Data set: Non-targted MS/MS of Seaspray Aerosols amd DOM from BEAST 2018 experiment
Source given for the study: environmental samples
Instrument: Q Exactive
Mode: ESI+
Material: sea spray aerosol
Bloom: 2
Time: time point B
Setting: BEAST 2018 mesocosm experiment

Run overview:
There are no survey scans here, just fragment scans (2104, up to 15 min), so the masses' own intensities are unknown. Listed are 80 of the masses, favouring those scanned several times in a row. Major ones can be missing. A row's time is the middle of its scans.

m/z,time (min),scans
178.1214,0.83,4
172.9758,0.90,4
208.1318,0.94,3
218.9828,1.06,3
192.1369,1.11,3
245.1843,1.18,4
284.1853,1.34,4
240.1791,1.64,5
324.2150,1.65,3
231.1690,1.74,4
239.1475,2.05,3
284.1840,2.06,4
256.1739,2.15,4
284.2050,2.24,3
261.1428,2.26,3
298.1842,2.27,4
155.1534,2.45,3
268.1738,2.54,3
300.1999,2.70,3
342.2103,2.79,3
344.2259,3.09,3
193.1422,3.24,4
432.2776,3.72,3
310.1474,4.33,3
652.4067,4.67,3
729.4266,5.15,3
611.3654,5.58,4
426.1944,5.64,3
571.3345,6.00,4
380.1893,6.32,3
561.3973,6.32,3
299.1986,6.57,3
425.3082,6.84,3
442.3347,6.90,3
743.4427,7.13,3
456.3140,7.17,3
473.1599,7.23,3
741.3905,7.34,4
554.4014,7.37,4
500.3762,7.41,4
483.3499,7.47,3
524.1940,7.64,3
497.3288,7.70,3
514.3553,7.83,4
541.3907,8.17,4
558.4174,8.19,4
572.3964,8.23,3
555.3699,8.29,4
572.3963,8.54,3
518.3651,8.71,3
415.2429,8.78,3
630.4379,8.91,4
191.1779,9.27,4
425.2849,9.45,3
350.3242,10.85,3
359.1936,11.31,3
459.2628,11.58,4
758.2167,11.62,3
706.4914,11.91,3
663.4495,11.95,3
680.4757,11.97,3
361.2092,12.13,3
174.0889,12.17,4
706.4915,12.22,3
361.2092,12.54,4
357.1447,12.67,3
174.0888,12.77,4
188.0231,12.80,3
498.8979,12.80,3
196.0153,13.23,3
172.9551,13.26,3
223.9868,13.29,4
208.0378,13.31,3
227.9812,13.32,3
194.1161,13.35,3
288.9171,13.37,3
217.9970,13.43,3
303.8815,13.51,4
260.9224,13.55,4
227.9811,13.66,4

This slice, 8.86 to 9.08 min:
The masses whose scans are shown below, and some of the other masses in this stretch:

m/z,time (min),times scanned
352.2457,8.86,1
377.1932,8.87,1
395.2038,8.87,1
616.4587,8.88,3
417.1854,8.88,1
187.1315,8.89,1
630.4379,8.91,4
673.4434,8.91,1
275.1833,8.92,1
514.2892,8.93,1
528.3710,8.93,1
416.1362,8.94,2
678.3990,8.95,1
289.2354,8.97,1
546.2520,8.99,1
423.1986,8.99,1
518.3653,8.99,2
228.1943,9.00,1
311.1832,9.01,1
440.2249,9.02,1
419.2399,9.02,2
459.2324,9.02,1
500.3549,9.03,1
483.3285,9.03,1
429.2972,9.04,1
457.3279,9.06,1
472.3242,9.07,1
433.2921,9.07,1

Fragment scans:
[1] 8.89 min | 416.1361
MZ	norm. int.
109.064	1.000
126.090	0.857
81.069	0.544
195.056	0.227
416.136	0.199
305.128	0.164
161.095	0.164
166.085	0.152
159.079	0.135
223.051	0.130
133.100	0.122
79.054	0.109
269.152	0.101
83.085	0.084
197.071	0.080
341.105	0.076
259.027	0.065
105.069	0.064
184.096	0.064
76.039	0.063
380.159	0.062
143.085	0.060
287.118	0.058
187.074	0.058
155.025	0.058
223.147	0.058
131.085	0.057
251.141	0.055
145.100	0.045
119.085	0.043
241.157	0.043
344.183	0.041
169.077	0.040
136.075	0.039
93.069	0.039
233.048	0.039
Best ion formula, uncertain: C20H28Cl2NO4+.
Assigned peaks: 76.039 C2H6NO2+; 79.054 C6H7+; 81.069 C6H9+; 83.085 C6H11+; 105.069 C8H9+; 109.064 C7H9O+; 119.085 C9H11+; 126.090 C7H12NO+; 131.085 C10H11+; 133.100 C10H13+; 143.085 C11H11+; 145.100 C11H13+; 155.025 C8H8ClO+; 159.079 C11H11O+; 161.095 C11H13O+; 166.085 C9H12NO2+; 184.096 C9H14NO3+; 187.074 C12H11O2+; 195.056 C11H12ClO+; 197.071 C11H14ClO+; 223.051 C12H12ClO2+; 223.147 C17H19+; 241.157 C17H21O+; 251.141 C18H19O+; 259.027 C12H13Cl2O2+; 269.152 C18H21O2+; 287.118 C18H20ClO+; 305.128 C18H22ClO2+; 341.105 C18H23Cl2O2+ loss of C2H5NO2; 380.159 C20H27ClNO4+ loss of HCl; 416.136 C20H28Cl2NO4+ (precursor)

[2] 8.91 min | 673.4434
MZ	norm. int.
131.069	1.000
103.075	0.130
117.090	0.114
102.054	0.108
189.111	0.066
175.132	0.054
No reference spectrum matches. Tentative formulas, best first: C31H65N2O13+ 0.17. Low-mass fragments fit 131.069 C6H11O3+, 117.090 C6H13O2+, 103.075 C5H11O2+, 102.054 C4H8NO2+.

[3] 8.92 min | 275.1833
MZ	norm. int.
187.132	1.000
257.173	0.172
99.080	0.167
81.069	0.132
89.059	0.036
Ion C14H27O5+, likely [M+H]+ of C14H26O5; structure open.
Ranked candidates for C14H26O5 [M+H]+: CCC(CO)(COC(=O)C(C)C)COC(=O)C(C)C: 36%; [2-(butanoyloxymethyl)-2-(hydroxymethyl)butyl] butanoate, CCCC(=O)OCC(CC)(CO)COC(=O)CCC: 17%; none of these: 47%
Assigned peaks: 81.069 C6H9+; 99.080 C6H11O+; 187.132 C10H19O3+ loss of C4H8O2; 257.173 C14H25O4+ loss of H2O

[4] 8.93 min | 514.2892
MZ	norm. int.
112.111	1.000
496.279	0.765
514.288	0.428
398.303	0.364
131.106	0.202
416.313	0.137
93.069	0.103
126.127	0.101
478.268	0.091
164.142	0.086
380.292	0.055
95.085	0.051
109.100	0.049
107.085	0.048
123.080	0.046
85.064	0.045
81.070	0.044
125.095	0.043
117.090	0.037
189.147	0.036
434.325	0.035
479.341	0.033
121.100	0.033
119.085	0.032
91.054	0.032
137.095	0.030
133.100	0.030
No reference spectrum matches. Tentative formulas, best first: C31H41NNaO4+ 0.18. Neutral losses: H2O to 496.279, H3PO4 to 416.313. Low-mass fragments fit 164.142 C11H18N+, 131.106 C7H15O2+, 126.127 C8H16N+, 112.111 C7H14N+, 95.085 C7H11+, 93.069 C7H9+.

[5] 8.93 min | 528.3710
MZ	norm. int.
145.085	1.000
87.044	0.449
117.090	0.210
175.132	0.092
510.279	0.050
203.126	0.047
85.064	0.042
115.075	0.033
Ion C25H54NO10+, likely [M+NH4]+ of C25H50O10; structure open.
Assigned peaks: 85.064 C5H9O+; 87.044 C4H7O2+; 117.090 C6H13O2+; 145.085 C7H13O3+; 175.132 C9H19O3+; 203.126 C10H19O4+

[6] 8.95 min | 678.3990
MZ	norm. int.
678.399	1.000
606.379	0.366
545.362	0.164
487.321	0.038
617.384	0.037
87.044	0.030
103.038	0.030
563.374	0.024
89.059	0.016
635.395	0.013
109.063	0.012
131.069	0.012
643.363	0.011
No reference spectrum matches. No confident formula. Low-mass fragments fit 103.038 C4H7O3+, 87.044 C4H7O2+.

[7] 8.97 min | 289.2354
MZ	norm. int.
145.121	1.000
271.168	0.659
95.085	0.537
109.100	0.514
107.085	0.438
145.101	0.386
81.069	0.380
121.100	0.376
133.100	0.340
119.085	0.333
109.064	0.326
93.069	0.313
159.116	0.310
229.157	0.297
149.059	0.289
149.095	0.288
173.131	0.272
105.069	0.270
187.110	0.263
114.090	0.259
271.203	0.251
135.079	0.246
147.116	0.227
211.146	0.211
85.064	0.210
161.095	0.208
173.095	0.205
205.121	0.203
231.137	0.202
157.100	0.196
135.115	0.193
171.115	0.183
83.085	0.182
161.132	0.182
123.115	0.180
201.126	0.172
Best ion formula, uncertain: C16H33O4+.
Assigned peaks: 81.069 C6H9+; 83.085 C6H11+; 85.064 C5H9O+; 93.069 C7H9+; 95.085 C7H11+; 105.069 C8H9+; 107.085 C8H11+; 109.064 C7H9O+; 109.100 C8H13+; 119.085 C9H11+; 121.100 C9H13+; 123.115 C9H15+; 133.100 C10H13+; 135.079 C9H11O+; 135.115 C10H15+; 145.101 C11H13+; 145.121 C8H17O2+; 147.116 C11H15+; 149.095 C10H13O+; 173.131 C13H17+

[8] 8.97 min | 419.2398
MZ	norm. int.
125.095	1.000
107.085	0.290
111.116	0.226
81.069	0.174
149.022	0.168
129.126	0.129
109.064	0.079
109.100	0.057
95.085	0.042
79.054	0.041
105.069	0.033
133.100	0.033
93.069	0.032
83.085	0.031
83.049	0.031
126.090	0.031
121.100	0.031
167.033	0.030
Best ion formula, uncertain: C24H35O6+.
Assigned peaks: 79.054 C6H7+; 81.069 C6H9+; 95.085 C7H11+; 107.085 C8H11+; 109.064 C7H9O+; 109.100 C8H13+; 111.116 C8H15+; 125.095 C8H13O+; 129.126 C8H17O+; 149.022 C8H5O3+

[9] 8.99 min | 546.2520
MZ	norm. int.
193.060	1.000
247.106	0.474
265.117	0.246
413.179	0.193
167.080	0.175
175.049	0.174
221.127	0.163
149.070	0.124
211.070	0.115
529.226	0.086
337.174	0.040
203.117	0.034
Ion C26H36N5O8+, likely [M+NH4]+ of C26H32N4O8; structure open. Class: Benzene and substituted derivatives.
Assigned peaks: 149.070 C8H9N2O+; 167.080 C8H11N2O2+; 175.049 C9H7N2O2+; 193.060 C9H9N2O3+; 211.070 C9H11N2O4+; 221.127 C12H17N2O2+; 247.106 C13H15N2O3+; 265.117 C13H17N2O4+; 337.174 C17H25N2O5+; 413.179 C21H25N4O5+; 529.226 C26H33N4O8+ loss of NH3

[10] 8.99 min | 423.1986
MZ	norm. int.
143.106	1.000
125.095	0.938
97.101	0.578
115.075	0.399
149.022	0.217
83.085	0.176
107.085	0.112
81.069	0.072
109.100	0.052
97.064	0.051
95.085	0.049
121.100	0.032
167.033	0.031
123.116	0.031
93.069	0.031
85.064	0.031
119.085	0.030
Best ion formula, uncertain: C22H31O8+.
Assigned peaks: 81.069 C6H9+; 83.085 C6H11+; 95.085 C7H11+; 97.064 C6H9O+; 97.101 C7H13+; 107.085 C8H11+; 109.100 C8H13+; 115.075 C6H11O2+; 125.095 C8H13O+; 143.106 C8H15O2+; 149.022 C8H5O3+

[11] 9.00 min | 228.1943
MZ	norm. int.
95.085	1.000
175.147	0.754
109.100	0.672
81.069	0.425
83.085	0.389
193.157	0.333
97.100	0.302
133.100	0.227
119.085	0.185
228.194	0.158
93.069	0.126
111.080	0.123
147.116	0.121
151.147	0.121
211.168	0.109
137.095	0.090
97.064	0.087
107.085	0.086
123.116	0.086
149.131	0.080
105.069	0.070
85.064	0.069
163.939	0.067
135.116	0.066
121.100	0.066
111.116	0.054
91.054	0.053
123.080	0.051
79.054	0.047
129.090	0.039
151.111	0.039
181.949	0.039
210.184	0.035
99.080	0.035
Composition C13H26NO2+; not identified further. Class: Fatty Acyls.
Assigned peaks: 79.054 C6H7+; 81.069 C6H9+; 83.085 C6H11+; 85.064 C5H9O+; 91.054 C7H7+; 93.069 C7H9+; 95.085 C7H11+; 97.064 C6H9O+; 97.100 C7H13+; 105.069 C8H9+; 107.085 C8H11+; 109.100 C8H13+; 111.080 C7H11O+; 111.116 C8H15+; 119.085 C9H11+; 121.100 C9H13+; 123.080 C8H11O+; 123.116 C9H15+; 133.100 C10H13+; 135.116 C10H15+; 147.116 C11H15+; 149.131 C11H17+; 151.147 C11H19+ loss of C2H7NO2; 175.147 C13H19+ loss of 2 H2O + NH3; 193.157 C13H21O+ loss of H2O + NH3; 211.168 C13H23O2+ loss of NH3; 228.194 C13H26NO2+ (precursor)

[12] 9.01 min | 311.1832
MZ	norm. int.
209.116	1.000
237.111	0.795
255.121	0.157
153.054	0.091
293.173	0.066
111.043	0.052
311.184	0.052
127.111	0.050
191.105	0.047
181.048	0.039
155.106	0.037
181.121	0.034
Ion C17H27O5+, likely [M+H]+ of C17H26O5; structure open.
Assigned peaks: 111.043 C6H7O2+; 127.111 C8H15O+; 153.054 C8H9O3+; 191.105 C12H15O2+; 209.116 C12H17O3+; 237.111 C13H17O4+ loss of C4H10O; 255.121 C13H19O5+ loss of C4H8; 293.173 C17H25O4+ loss of H2O; 311.184 C17H27O5+ (precursor)

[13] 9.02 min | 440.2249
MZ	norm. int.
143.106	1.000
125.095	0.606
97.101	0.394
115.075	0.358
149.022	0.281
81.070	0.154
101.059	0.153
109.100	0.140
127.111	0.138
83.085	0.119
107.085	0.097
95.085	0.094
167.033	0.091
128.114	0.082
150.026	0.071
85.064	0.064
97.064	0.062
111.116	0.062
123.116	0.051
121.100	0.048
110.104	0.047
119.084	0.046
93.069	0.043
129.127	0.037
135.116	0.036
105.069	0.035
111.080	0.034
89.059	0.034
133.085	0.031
Ion C22H34NO8+, likely [M+NH4]+ of C22H30O8; structure open.
Assigned peaks: 81.070 C6H9+; 83.085 C6H11+; 85.064 C5H9O+; 93.069 C7H9+; 95.085 C7H11+; 97.064 C6H9O+; 97.101 C7H13+; 101.059 C5H9O2+; 107.085 C8H11+; 109.100 C8H13+; 111.116 C8H15+; 115.075 C6H11O2+; 119.084 C9H11+; 121.100 C9H13+; 123.116 C9H15+; 125.095 C8H13O+; 127.111 C8H15O+; 143.106 C8H15O2+; 149.022 C8H5O3+; 167.033 C8H7O4+

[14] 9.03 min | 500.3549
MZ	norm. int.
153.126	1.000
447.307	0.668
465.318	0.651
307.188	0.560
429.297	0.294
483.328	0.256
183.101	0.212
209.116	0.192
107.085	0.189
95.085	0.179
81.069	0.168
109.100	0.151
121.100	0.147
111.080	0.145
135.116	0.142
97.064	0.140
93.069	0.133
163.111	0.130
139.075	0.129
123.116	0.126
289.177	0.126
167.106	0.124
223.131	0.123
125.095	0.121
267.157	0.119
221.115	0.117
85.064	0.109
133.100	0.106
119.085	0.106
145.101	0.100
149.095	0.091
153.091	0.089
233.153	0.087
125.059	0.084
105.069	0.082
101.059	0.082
Ion C27H50NO7+, likely [M+NH4]+ of C27H46O7; structure open.
Assigned peaks: 81.069 C6H9+; 85.064 C5H9O+; 93.069 C7H9+; 95.085 C7H11+; 97.064 C6H9O+; 101.059 C5H9O2+; 105.069 C8H9+; 107.085 C8H11+; 109.100 C8H13+; 111.080 C7H11O+; 119.085 C9H11+; 121.100 C9H13+; 123.116 C9H15+; 125.059 C7H9O2+; 125.095 C8H13O+; 133.100 C10H13+; 135.116 C10H15+; 139.075 C8H11O2+; 145.101 C11H13+; 149.095 C10H13O+; 153.091 C9H13O2+; 153.126 C10H17O+; 163.111 C11H15O+; 167.106 C10H15O2+; 183.101 C10H15O3+; 209.116 C12H17O3+; 221.115 C13H17O3+; 223.131 C13H19O3+; 233.153 C15H21O2+; 267.157 C15H23O4+; 429.297 C27H41O4+; 447.307 C27H43O5+ loss of 2 H2O + NH3; 465.318 C27H45O6+ loss of H2O + NH3; 483.328 C27H47O7+ loss of NH3

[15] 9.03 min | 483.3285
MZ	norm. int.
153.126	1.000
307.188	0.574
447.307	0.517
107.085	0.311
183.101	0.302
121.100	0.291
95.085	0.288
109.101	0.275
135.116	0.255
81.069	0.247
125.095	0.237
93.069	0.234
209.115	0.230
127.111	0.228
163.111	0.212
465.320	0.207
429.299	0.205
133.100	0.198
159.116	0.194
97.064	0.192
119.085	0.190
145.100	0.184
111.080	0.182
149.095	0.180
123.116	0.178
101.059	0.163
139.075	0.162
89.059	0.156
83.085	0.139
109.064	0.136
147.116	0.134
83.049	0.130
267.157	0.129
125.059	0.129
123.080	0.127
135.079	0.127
Comes out with scan 14, and together they fit one molecule, C27H46O7, as [M+NH4]+ there and [M+H]+ here. That would make the ion C27H47O7+.
Assigned peaks: 81.069 C6H9+; 83.049 C5H7O+; 83.085 C6H11+; 93.069 C7H9+; 95.085 C7H11+; 97.064 C6H9O+; 101.059 C5H9O2+; 107.085 C8H11+; 109.064 C7H9O+; 109.101 C8H13+; 111.080 C7H11O+; 119.085 C9H11+; 121.100 C9H13+; 123.080 C8H11O+; 123.116 C9H15+; 125.059 C7H9O2+; 125.095 C8H13O+; 127.111 C8H15O+; 133.100 C10H13+; 135.079 C9H11O+; 135.116 C10H15+; 139.075 C8H11O2+; 145.100 C11H13+; 147.116 C11H15+; 149.095 C10H13O+; 153.126 C10H17O+; 159.116 C12H15+; 163.111 C11H15O+; 183.101 C10H15O3+; 209.115 C12H17O3+; 267.157 C15H23O4+; 307.188 C18H27O4+; 447.307 C27H43O5+ loss of 2 H2O

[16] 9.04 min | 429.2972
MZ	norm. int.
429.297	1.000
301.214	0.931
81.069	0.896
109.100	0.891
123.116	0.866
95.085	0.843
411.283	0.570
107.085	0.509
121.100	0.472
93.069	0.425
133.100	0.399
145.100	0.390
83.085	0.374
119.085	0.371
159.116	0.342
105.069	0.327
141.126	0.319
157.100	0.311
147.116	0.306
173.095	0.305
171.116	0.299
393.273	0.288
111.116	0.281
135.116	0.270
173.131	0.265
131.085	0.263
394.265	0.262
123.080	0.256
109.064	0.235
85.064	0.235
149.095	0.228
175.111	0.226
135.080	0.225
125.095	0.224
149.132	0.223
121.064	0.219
Composition C27H41O4+; not identified further.
Assigned peaks: 81.069 C6H9+; 83.085 C6H11+; 85.064 C5H9O+; 93.069 C7H9+; 95.085 C7H11+; 105.069 C8H9+; 107.085 C8H11+; 109.064 C7H9O+; 109.100 C8H13+; 111.116 C8H15+; 119.085 C9H11+; 121.064 C8H9O+; 121.100 C9H13+; 123.080 C8H11O+; 123.116 C9H15+; 125.095 C8H13O+; 131.085 C10H11+; 133.100 C10H13+; 135.080 C9H11O+; 135.116 C10H15+; 141.126 C9H17O+; 145.100 C11H13+; 147.116 C11H15+; 149.095 C10H13O+; 149.132 C11H17+; 157.100 C12H13+; 159.116 C12H15+; 171.116 C13H15+; 173.095 C12H13O+; 173.131 C13H17+; 175.111 C12H15O+; 301.214 C20H29O2+; 429.297 C27H41O4+ (precursor)

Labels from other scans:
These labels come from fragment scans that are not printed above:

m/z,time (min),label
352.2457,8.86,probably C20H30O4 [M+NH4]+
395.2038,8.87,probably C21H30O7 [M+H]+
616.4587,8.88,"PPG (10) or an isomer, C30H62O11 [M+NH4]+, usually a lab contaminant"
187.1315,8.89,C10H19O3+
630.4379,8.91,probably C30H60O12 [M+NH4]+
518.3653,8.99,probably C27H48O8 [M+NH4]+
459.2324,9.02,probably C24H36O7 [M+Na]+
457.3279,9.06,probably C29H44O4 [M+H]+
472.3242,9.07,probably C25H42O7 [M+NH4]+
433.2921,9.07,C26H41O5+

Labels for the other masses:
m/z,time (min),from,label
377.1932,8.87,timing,probably [M+H-H2O]+ of the molecule that gives 395.2038 (C21H30O7)
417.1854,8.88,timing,probably [M+Na]+ of the molecule that gives 395.2038 (C21H30O7)
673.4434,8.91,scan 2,unlabelled
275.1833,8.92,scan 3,probably C14H26O5 [M+H]+
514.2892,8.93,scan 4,unlabelled
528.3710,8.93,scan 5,probably C25H50O10 [M+NH4]+
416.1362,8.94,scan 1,tentatively C20H28Cl2NO4+
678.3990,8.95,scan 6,unlabelled
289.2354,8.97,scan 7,tentatively C16H33O4+
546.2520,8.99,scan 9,probably C26H32N4O8 [M+NH4]+
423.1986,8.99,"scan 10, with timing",probably [M+H]+ of the molecule that gives 440.2249 (C22H30O8)
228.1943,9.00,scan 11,C13H26NO2+
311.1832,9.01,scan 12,probably C17H26O5 [M+H]+
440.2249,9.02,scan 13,probably C22H30O8 [M+NH4]+
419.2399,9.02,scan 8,tentatively C24H35O6+
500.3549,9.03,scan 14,probably C27H46O7 [M+NH4]+
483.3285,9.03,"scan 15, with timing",probably [M+H-H2O]+ of the molecule that gives 518.3653 (C27H48O8)
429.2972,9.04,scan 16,C27H41O4+

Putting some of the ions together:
- At 8.87 min, 3 masses probably come from one molecule, C21H30O7: 395.2038 [M+H]+, 417.1854 [M+Na]+ and 377.1932 [M+H-H2O]+.
- At 8.99 min, 2 masses probably come from one molecule, C27H48O8: 518.3653 [M+NH4]+ and 483.3285 [M+H-H2O]+.
- At 9.02 min, 2 masses probably come from one molecule, C22H30O8: 440.2249 [M+NH4]+ and 423.1986 [M+H]+.